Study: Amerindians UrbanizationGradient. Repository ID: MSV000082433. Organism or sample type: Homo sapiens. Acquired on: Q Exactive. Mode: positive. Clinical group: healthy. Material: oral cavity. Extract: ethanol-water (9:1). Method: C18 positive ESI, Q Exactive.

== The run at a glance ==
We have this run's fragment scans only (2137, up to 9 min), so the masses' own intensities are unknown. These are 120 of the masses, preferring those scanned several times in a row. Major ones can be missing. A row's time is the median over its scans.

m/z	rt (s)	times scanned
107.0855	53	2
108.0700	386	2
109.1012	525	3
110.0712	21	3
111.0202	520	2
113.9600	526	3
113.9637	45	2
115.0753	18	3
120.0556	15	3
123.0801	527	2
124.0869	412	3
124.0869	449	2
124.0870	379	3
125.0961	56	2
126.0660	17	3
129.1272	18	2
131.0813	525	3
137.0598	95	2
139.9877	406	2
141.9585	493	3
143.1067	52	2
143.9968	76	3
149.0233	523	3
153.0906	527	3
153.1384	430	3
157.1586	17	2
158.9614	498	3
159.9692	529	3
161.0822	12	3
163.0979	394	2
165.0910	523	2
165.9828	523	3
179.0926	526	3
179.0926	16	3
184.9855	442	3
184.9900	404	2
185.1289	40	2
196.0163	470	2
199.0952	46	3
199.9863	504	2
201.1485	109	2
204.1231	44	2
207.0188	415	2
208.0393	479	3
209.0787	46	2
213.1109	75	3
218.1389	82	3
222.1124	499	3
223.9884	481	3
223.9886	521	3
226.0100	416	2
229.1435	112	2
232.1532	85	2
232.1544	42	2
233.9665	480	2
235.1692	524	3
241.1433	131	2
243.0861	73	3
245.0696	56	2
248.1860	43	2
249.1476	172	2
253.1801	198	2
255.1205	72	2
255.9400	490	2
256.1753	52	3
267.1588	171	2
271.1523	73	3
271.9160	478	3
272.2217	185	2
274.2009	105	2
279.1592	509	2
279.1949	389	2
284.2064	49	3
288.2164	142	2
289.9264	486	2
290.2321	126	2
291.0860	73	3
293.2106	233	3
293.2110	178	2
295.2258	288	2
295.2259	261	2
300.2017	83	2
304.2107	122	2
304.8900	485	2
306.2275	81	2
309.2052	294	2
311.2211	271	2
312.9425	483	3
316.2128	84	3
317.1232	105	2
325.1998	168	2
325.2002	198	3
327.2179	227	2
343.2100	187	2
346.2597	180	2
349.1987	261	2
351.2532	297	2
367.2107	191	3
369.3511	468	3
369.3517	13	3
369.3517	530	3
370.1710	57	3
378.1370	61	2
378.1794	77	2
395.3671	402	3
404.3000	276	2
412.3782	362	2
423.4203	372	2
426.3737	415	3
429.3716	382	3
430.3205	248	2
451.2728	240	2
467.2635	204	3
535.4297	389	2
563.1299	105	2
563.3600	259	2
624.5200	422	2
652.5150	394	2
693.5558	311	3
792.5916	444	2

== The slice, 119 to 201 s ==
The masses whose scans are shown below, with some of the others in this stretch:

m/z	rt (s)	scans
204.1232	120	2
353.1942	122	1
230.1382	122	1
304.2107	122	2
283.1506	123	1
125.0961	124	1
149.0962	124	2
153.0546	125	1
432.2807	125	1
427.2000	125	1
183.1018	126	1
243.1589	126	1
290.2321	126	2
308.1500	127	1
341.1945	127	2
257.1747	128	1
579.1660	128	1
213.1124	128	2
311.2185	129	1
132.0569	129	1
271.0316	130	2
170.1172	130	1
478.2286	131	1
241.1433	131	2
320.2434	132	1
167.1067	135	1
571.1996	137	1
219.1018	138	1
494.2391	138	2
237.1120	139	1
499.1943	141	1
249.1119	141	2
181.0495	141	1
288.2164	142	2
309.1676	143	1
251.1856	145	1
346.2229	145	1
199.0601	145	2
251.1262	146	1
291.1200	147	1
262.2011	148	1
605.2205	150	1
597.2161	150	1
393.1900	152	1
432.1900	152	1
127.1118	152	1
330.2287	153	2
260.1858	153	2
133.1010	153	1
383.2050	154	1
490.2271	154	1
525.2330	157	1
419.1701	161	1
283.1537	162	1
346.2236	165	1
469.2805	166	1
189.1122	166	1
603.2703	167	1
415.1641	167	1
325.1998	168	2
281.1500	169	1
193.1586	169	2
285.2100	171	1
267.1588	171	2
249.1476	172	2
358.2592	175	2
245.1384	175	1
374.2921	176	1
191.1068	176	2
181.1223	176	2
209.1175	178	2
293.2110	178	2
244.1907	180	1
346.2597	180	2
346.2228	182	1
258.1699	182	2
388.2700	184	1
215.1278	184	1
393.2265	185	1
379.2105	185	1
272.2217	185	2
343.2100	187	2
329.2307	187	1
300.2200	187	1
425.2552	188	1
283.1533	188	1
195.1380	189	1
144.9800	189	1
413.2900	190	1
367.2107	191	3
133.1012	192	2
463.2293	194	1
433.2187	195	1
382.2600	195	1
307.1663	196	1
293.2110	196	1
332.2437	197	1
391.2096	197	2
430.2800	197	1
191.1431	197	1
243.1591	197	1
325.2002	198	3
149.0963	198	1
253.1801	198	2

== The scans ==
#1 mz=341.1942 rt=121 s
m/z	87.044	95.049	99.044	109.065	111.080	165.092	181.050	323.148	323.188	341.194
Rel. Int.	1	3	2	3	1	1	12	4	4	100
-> Low-mass fragments fit 87.044 C4H7O2+.

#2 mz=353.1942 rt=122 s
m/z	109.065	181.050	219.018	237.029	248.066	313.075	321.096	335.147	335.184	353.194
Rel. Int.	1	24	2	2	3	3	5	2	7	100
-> Likely formula C17H30O6 ([M+Na]+, ion C17H30NaO6+). A better scan would help confirm this.
Peak formulas, by exact mass: 109.065 C7H9O+; 181.050 C9H9O4+; 335.184 C17H28NaO5+ (H2O lost); 353.194 precursor

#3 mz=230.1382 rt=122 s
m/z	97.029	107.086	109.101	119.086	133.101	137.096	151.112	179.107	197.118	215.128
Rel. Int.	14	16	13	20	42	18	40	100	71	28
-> Ion formula probably C11H20NO4+.
Peak formulas, by exact mass: 97.029 C5H5O2+ (C6H15NO2 lost); 107.086 C8H11+ (C3H9NO4 lost); 109.101 C8H13+ (C3H7NO4 lost); 119.086 C9H11+; 137.096 C9H13O+ (C2H7NO3 lost); 151.112 C10H15O+ (CH5NO3 lost)

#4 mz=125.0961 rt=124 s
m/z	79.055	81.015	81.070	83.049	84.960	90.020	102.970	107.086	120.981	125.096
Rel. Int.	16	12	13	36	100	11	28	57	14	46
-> Likely formula C8H12O ([M+H]+, ion C8H13O+).

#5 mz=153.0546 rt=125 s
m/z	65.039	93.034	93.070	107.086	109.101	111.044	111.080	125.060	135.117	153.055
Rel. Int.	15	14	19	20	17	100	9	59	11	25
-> Likely formula C8H8O3 ([M+H]+, ion C8H9O3+).
Peak formulas, by exact mass: 65.039 C5H5+ (C3H4O3 lost); 93.034 C6H5O+ (C2H4O2 lost); 111.044 C6H7O2+ (C2H2O lost); 125.060 C7H9O2+ (CO lost); 153.055 precursor

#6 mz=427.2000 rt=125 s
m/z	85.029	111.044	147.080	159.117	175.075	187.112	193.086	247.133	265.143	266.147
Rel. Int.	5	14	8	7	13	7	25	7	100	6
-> Reads as calcium adduct ion (CaC18H33N3O6+).

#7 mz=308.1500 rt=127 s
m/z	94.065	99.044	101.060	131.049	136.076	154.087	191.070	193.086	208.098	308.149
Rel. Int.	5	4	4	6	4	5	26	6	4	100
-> Ion formula probably C16H22NO5+.
Peak formulas, by exact mass: 94.065 C6H8N+; 99.044 C5H7O2+; 101.060 C5H9O2+; 131.049 C9H7O+ (C7H15NO4 lost); 136.076 C8H10NO+ (C8H12O4 lost); 154.087 C8H12NO2+ (C8H10O3 lost); 191.070 C11H11O3+ (C5H11NO2 lost); 193.086 C11H13O3+ (C5H9NO2 lost); 208.098 C11H14NO3+ (C5H8O2 lost); 308.149 precursor

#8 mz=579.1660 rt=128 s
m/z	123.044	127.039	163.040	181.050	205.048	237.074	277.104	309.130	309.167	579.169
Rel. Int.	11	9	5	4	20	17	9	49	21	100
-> Low-mass fragments fit 127.039 C6H7O3+, 123.044 C7H7O2+.

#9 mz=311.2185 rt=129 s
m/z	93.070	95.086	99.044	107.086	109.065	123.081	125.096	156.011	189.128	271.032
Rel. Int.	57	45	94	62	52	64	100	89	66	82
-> Low-mass fragments fit 107.086 C8H11+, 95.086 C7H11+, 93.070 C7H9+.

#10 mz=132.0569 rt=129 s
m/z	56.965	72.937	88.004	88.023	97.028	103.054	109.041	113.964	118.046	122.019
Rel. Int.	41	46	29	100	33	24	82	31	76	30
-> Low-mass fragments fit 103.054 C8H7+.

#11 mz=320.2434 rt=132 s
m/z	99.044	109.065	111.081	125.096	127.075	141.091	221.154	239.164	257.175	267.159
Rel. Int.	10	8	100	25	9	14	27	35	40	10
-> Likely formula C16H30O5 ([M+NH4]+, ion C16H34NO5+).
Peak formulas, by exact mass: 99.044 C5H7O2+; 109.065 C7H9O+; 111.081 C7H11O+; 125.096 C8H13O+; 127.075 C7H11O2+; 141.091 C8H13O2+; 221.154 C14H21O2+; 239.164 C14H23O3+; 257.175 C14H25O4+

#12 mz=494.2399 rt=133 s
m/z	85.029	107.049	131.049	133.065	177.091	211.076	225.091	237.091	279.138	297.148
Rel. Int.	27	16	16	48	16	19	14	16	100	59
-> Likely formula C25H32O9 ([M+NH4]+, ion C25H36NO9+).
Peak formulas, by exact mass: 85.029 C4H5O2+; 107.049 C7H7O+; 131.049 C9H7O+; 133.065 C9H9O+; 177.091 C11H13O2+; 211.076 C14H11O2+; 225.091 C15H13O2+; 237.091 C16H13O2+; 297.148 C19H21O3+ (C6H15NO6 lost)

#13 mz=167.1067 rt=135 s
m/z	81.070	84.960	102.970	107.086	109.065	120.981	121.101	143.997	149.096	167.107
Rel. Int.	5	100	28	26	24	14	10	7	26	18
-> Likely formula C10H14O2 ([M+H]+, ion C10H15O2+).

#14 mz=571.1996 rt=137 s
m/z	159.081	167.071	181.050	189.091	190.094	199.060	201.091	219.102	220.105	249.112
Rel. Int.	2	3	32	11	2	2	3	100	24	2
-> Ion formula probably C26H35O14+.
Peak formulas, by exact mass: 181.050 C9H9O4+; 189.091 C12H13O2+; 219.102 C13H15O3+

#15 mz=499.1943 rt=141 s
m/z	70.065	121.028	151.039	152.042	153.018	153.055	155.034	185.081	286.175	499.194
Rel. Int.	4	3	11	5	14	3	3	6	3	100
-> Comes out with scan 12, and the two masses fit one molecule, C25H32O9, as [M+NH4]+ there and [M+Na]+ here. From this scan alone: Low-mass fragments fit 153.055 C8H9O3+, 70.065 C4H8N+. Commonly read as 70.065 (proline immonium), though other structures fit.

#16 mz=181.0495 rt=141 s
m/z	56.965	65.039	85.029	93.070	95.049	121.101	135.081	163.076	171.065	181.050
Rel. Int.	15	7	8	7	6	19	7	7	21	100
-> The ion is C9H9O4+. A better scan would help confirm this.

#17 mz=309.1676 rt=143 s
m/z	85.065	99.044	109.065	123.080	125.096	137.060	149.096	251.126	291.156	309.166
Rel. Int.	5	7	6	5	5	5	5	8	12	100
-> Ion formula probably C15H26NaO5+.
Peak formulas, by exact mass: 85.065 C5H9O+; 99.044 C5H7O2+; 109.065 C7H9O+; 123.080 C8H11O+ (C7H15NaO4 lost); 125.096 C8H13O+ (C7H13NaO4 lost); 137.060 C8H9O2+; 149.096 C10H13O+; 251.126 C12H20NaO4+ (C3H6O lost); 291.156 C15H24NaO4+ (H2O lost); 309.166 precursor

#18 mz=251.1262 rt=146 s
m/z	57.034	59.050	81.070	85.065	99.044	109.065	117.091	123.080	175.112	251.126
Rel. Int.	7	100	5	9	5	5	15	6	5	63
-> Low-mass fragments fit 85.065 C5H9O+, 59.050 C3H7O+, 57.034 C3H5O+.

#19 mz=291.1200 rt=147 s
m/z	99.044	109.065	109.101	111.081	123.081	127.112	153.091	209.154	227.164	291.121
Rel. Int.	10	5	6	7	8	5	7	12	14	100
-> Likely formula C14H20O5 ([M+Na]+, ion C14H20NaO5+). A better scan would help confirm this.
Peak formulas, by exact mass: 99.044 C5H7O2+ (C9H13NaO3 lost); 109.065 C7H9O+ (C7H11NaO4 lost); 109.101 C8H13+ (C6H7NaO5 lost); 111.081 C7H11O+ (C7H9NaO4 lost); 123.081 C8H11O+ (C6H9NaO4 lost); 127.112 C8H15O+ (C6H5NaO4 lost); 153.091 C9H13O2+ (C5H7NaO3 lost); 291.121 precursor

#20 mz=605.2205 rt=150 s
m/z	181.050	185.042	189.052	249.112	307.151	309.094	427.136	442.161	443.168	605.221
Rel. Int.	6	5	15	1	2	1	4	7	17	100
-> Tentatively Tortoside B (Manglieside E), COc1cc(C2OCC(Cc3cc(OC)c(OC4OC(CO)C(O)C(O)C4O)c(OC)c3)C2CO)cc(OC)c1O or a related isomer (C28H38O13, [M+Na]+).
Structure candidates for C28H38O13 [M+Na]+, most likely first: Tortoside B (Manglieside E), COc1cc(C2OCC(Cc3cc(OC)c(OC4OC(CO)C(O)C(O)C4O)c(OC)c3)C2CO)cc(OC)c1O, p=0.19; 5,5'-Dimethoxylariciresinol 4-O-glucoside, COc1cc(CC2COC(c3cc(OC)c(OC4OC(CO)C(O)C(O)C4O)c(OC)c3)C2CO)cc(OC)c1O, p=0.15; COc1cc(C2CC(CO)C(Cc3cc(OC)c(OC4OC(CO)C(O)C(O)C4O)c(OC)c3)O2)cc(OC)c1O, p=0.07; none of these, p=0.59
Peak formulas, by exact mass: 181.050 C9H9O4+; 185.042 C6H10NaO5+; 189.052 C9H10NaO3+; 249.112 C14H17O4+; 307.151 C15H24NaO5+; 309.094 C13H18NaO7+; 427.136 C21H24NaO8+ (C7H14O5 lost); 442.161 C22H27NaO8+•; 443.168 C22H28NaO8+ (C6H10O5 lost); 605.221 precursor

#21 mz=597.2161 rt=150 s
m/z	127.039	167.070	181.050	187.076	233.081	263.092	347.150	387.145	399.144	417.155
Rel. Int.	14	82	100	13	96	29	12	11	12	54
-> Tentatively COc1cc(C(=O)C2COC(c3cc(OC)c(OC4OC(CO)C(O)C(O)C4O)c(OC)c3)C2CO)cc(OC)c1O or a related isomer (C28H36O14, [M+H]+). Likely class: Lignan glycosides.
Peak formulas, by exact mass: 127.039 C6H7O3+; 167.070 C9H11O3+; 181.050 C9H9O4+; 187.076 C12H11O2+; 233.081 C13H13O4+; 263.092 C14H15O5+; 347.150 C19H23O6+; 387.145 C21H23O7+; 399.144 C22H23O7+ (C6H14O7 lost); 417.155 C22H25O8+ (C6H12O6 lost)

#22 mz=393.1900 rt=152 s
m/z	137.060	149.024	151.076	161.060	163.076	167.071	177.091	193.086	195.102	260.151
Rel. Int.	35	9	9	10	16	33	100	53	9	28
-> Likely formula C21H28O7 ([M+H]+, ion C21H29O7+).
Peak formulas, by exact mass: 137.060 C8H9O2+; 149.024 C8H5O3+; 151.076 C9H11O2+; 161.060 C10H9O2+; 163.076 C10H11O2+; 167.071 C9H11O3+; 177.091 C11H13O2+; 193.086 C11H13O3+; 195.102 C11H15O3+ (C10H14O4 lost)

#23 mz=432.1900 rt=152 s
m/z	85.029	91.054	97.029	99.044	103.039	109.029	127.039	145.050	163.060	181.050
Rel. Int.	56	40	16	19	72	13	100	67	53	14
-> Low-mass fragments fit 109.029 C6H5O2+, 103.039 C4H7O3+, 97.029 C5H5O2+, 91.054 C7H7+, 85.029 C4H5O2+. Commonly read as 91.054 (benzyl or tropylium), though other structures fit.

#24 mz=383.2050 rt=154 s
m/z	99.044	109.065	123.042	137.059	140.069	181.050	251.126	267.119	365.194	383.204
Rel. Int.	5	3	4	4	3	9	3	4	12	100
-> Precursor loses H2O to 365.194.

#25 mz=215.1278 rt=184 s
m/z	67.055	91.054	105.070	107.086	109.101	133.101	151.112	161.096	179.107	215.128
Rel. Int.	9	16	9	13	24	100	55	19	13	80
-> Tentatively the lipid FA 11:2;O2 (C11H18O4, [M+H]+).
Peak formulas, by exact mass: 67.055 C5H7+ (C6H12O4 lost); 91.054 C7H7+; 105.070 C8H9+; 107.086 C8H11+ (C3H8O4 lost); 109.101 C8H13+ (C3H6O4 lost); 151.112 C10H15O+ (CH2O2 + H2O lost); 161.096 C11H13O+ (3 H2O lost); 179.107 C11H15O2+ (2 H2O lost); 215.128 precursor

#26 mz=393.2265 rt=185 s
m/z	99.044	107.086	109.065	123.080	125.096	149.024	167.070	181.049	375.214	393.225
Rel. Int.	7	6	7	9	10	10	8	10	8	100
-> Ion formula probably C22H33O6+. A better scan would help confirm this.
Peak formulas, by exact mass: 99.044 C5H7O2+; 107.086 C8H11+; 109.065 C7H9O+; 123.080 C8H11O+; 125.096 C8H13O+; 149.024 C8H5O3+; 167.070 C9H11O3+; 181.049 C9H9O4+; 393.225 precursor

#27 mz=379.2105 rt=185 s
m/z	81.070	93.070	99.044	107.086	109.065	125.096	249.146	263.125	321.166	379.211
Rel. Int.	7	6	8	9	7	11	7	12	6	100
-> Likely formula C21H30O6 ([M+H]+, ion C21H31O6+).
Peak formulas, by exact mass: 81.070 C6H9+; 93.070 C7H9+; 99.044 C5H7O2+; 107.086 C8H11+; 109.065 C7H9O+; 125.096 C8H13O+; 379.211 precursor

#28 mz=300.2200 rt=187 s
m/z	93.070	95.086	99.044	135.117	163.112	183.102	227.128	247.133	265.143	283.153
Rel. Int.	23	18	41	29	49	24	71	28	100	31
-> Low-mass fragments fit 99.044 C5H7O2+, 95.086 C7H11+, 93.070 C7H9+.

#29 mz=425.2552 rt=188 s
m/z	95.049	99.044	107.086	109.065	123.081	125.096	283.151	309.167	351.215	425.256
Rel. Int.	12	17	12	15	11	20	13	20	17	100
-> Low-mass fragments fit 125.096 C8H13O+, 123.081 C8H11O+, 107.086 C8H11+, 95.049 C6H7O+.

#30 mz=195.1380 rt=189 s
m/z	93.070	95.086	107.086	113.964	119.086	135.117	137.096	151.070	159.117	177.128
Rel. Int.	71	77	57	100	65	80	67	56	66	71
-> Likely formula C12H18O2 ([M+H]+, ion C12H19O2+).
Peak formulas, by exact mass: 93.070 C7H9+ (C5H10O2 lost); 95.086 C7H11+ (C5H8O2 lost); 107.086 C8H11+ (C4H8O2 lost); 119.086 C9H11+ (C3H8O2 lost); 137.096 C9H13O+ (C3H6O lost); 159.117 C12H15+ (2 H2O lost); 177.128 C12H17O+ (H2O lost)

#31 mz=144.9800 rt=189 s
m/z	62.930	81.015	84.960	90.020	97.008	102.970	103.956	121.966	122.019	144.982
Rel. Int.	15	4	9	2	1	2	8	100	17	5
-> Reads as inorganic or metal-containing ion.

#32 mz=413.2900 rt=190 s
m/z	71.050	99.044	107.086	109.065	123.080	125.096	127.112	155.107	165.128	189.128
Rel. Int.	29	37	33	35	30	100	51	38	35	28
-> Ion formula probably C23H41O6+.
Peak formulas, by exact mass: 71.050 C4H7O+; 99.044 C5H7O2+; 107.086 C8H11+; 109.065 C7H9O+; 123.080 C8H11O+; 125.096 C8H13O+; 127.112 C8H15O+; 155.107 C9H15O2+; 165.128 C11H17O+; 189.128 C13H17O+

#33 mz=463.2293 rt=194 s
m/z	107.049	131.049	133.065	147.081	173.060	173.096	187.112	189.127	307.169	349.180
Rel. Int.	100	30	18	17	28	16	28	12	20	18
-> Tentatively OCC1OC(OC(CCCCc2ccc(O)cc2)CCc2ccc(O)cc2)C(O)C(O)C1O or a related isomer (C25H34O8, [M+H]+).
Peak formulas, by exact mass: 107.049 C7H7O+; 131.049 C9H7O+; 133.065 C9H9O+; 147.081 C10H11O+; 173.060 C11H9O2+; 173.096 C12H13O+; 187.112 C13H15O+; 189.127 C13H17O+; 349.180 C23H25O3+

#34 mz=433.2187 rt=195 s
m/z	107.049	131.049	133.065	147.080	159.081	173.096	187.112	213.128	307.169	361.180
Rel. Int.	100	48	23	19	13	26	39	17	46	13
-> Likely formula C24H32O7 ([M+H]+, ion C24H33O7+).
Peak formulas, by exact mass: 107.049 C7H7O+; 131.049 C9H7O+; 133.065 C9H9O+; 147.080 C10H11O+; 159.081 C11H11O+; 173.096 C12H13O+; 187.112 C13H15O+; 213.128 C15H17O+; 307.169 C21H23O2+; 361.180 C24H25O3+

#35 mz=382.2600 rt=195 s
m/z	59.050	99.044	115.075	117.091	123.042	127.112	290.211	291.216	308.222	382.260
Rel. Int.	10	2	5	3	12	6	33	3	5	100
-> Likely formula C21H35NO5 ([M+H]+, ion C21H36NO5+).
Peak formulas, by exact mass: 59.050 C3H7O+; 99.044 C5H7O2+; 115.075 C6H11O2+; 117.091 C6H13O2+; 127.112 C8H15O+; 290.211 C18H28NO2+ (C3H8O3 lost); 308.222 C18H30NO3+ (C3H6O2 lost); 382.260 precursor

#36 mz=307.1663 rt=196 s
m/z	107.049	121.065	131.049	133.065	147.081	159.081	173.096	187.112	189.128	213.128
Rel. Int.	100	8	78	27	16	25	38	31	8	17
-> Tentative formulas, best first: C16H23N2O4+, score 0.19; C14H28O5P+, score 0.09.

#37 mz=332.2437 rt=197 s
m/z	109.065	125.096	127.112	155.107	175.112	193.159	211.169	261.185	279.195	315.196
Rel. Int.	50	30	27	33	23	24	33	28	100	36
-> Likely formula C17H30O5 ([M+NH4]+, ion C17H34NO5+).
Peak formulas, by exact mass: 109.065 C7H9O+; 125.096 C8H13O+; 127.112 C8H15O+; 155.107 C9H15O2+ (C8H19NO3 lost); 175.112 C12H15O+; 211.169 C13H23O2+ (C4H11NO3 lost); 261.185 C17H25O2+; 279.195 C17H27O3+ (2 H2O + NH3 lost)

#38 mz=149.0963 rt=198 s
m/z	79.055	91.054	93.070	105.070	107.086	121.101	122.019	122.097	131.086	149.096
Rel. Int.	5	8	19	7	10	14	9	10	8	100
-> Precursor loses H2O to 131.086, C2H2O to 107.086. Low-mass fragments fit 131.086 C10H11+, 107.086 C8H11+, 105.070 C8H9+, 93.070 C7H9+, 91.054 C7H7+, 79.055 C6H7+. Commonly read as 91.054 (benzyl or tropylium), though other structures fit.

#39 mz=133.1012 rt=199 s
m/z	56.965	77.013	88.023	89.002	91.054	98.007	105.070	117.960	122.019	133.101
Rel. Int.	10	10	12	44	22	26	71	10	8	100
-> The ion is C10H13+.

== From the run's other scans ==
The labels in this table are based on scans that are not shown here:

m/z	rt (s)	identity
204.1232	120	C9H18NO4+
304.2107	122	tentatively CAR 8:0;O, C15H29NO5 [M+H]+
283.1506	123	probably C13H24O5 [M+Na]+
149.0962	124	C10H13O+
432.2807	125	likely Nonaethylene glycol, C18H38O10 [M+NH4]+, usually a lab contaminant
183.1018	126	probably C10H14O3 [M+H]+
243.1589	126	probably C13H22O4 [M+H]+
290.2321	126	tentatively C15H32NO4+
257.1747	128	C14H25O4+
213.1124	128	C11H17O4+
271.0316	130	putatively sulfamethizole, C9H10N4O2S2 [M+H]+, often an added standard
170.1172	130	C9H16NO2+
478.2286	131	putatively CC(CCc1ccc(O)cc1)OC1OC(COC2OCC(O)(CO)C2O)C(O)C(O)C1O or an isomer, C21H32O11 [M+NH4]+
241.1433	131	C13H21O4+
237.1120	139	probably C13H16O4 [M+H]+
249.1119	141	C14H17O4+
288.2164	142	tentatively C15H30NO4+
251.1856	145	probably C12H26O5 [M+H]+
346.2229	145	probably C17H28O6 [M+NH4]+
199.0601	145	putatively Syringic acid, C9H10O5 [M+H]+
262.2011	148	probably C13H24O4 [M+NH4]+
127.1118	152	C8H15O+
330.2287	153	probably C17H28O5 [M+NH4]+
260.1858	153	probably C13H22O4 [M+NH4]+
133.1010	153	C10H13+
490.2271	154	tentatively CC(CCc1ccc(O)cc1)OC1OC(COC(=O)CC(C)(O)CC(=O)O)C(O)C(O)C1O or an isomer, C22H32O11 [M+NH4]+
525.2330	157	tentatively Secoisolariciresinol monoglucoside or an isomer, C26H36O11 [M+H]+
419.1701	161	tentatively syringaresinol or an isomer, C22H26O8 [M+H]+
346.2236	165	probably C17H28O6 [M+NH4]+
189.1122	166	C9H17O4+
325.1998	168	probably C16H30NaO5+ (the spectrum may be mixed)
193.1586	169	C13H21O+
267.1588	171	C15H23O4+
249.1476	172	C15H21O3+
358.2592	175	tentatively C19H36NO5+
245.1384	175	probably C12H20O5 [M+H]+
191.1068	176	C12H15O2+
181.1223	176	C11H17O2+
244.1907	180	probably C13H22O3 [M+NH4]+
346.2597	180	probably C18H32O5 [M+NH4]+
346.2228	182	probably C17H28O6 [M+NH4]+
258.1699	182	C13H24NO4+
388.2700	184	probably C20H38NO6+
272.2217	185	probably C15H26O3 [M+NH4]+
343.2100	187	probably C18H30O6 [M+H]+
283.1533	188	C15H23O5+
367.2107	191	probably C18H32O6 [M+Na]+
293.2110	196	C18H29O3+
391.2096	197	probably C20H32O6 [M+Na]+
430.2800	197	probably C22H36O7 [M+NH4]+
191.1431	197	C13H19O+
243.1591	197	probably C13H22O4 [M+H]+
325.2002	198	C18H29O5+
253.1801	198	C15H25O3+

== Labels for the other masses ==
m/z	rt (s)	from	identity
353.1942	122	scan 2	probably C17H30O6 [M+Na]+
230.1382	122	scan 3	tentatively C11H20NO4+
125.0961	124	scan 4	probably C8H12O [M+H]+
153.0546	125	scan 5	probably C8H8O3 [M+H]+
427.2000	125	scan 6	probably a calcium adduct ion
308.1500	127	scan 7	tentatively C16H22NO5+
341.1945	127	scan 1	unassigned
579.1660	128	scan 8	unassigned
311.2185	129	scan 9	unassigned
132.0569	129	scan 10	unassigned
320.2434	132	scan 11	probably C16H30O5 [M+NH4]+
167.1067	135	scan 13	probably C10H14O2 [M+H]+
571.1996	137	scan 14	tentatively C26H35O14+
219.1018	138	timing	probably [M+H-H2O]+ of the molecule that gives 237.1120 (C13H16O4)
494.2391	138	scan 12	probably C25H32O9 [M+NH4]+
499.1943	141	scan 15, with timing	probably [M+Na]+ of the molecule that gives 494.2391 (C25H32O9)
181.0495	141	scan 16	probably C9H9O4+
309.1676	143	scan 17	tentatively C15H26NaO5+
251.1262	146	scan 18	unassigned
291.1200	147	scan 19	probably C14H20O5 [M+Na]+
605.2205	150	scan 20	tentatively Tortoside B (Manglieside E) or an isomer, C28H38O13 [M+Na]+
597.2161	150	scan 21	tentatively COc1cc(C(=O)C2COC(c3cc(OC)c(OC4OC(CO)C(O)C(O)C4O)c(OC)c3)C2CO)cc(OC)c1O or an isomer, C28H36O14 [M+H]+
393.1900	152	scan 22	probably C21H28O7 [M+H]+
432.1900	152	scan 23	unassigned
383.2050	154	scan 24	unassigned
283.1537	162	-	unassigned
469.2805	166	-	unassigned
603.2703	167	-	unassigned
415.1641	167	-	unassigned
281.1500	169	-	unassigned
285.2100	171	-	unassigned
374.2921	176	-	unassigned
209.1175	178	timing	probably [M+H-2H2O]+ of the molecule that gives 245.1384 (C12H20O5)
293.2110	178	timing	probably [M+H-2H2O]+ of the molecule that gives 346.2597 (C18H32O5)
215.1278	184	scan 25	tentatively FA 11:2;O2, C11H18O4 [M+H]+
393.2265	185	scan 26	tentatively C22H33O6+
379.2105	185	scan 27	probably C21H30O6 [M+H]+
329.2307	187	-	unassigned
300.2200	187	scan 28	unassigned
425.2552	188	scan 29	unassigned
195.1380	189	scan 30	probably C12H18O2 [M+H]+
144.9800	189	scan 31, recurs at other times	probably an inorganic or metal-containing ion (perhaps background, or a peak's tail)
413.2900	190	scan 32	tentatively C23H41O6+
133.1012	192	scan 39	probably C10H13+
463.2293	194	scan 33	tentatively OCC1OC(OC(CCCCc2ccc(O)cc2)CCc2ccc(O)cc2)C(O)C(O)C1O or an isomer, C25H34O8 [M+H]+
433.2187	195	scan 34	probably C24H32O7 [M+H]+
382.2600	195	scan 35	probably C21H35NO5 [M+H]+
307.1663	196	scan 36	unassigned
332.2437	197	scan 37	probably C17H30O5 [M+NH4]+
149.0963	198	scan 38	unassigned

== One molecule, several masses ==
- At 138 s, 2 masses probably come from one molecule, C25H32O9: 494.2391 [M+NH4]+ and 499.1943 [M+Na]+.
- At 139 s, 2 masses probably come from one molecule, C13H16O4: 237.1120 [M+H]+ and 219.1018 [M+H-H2O]+.
- At 175 s, 2 masses probably come from one molecule, C12H20O5: 245.1384 [M+H]+ and 209.1175 [M+H-2H2O]+.
- At 180 s, 2 masses probably come from one molecule, C18H32O5: 346.2597 [M+NH4]+ and 293.2110 [M+H-2H2O]+.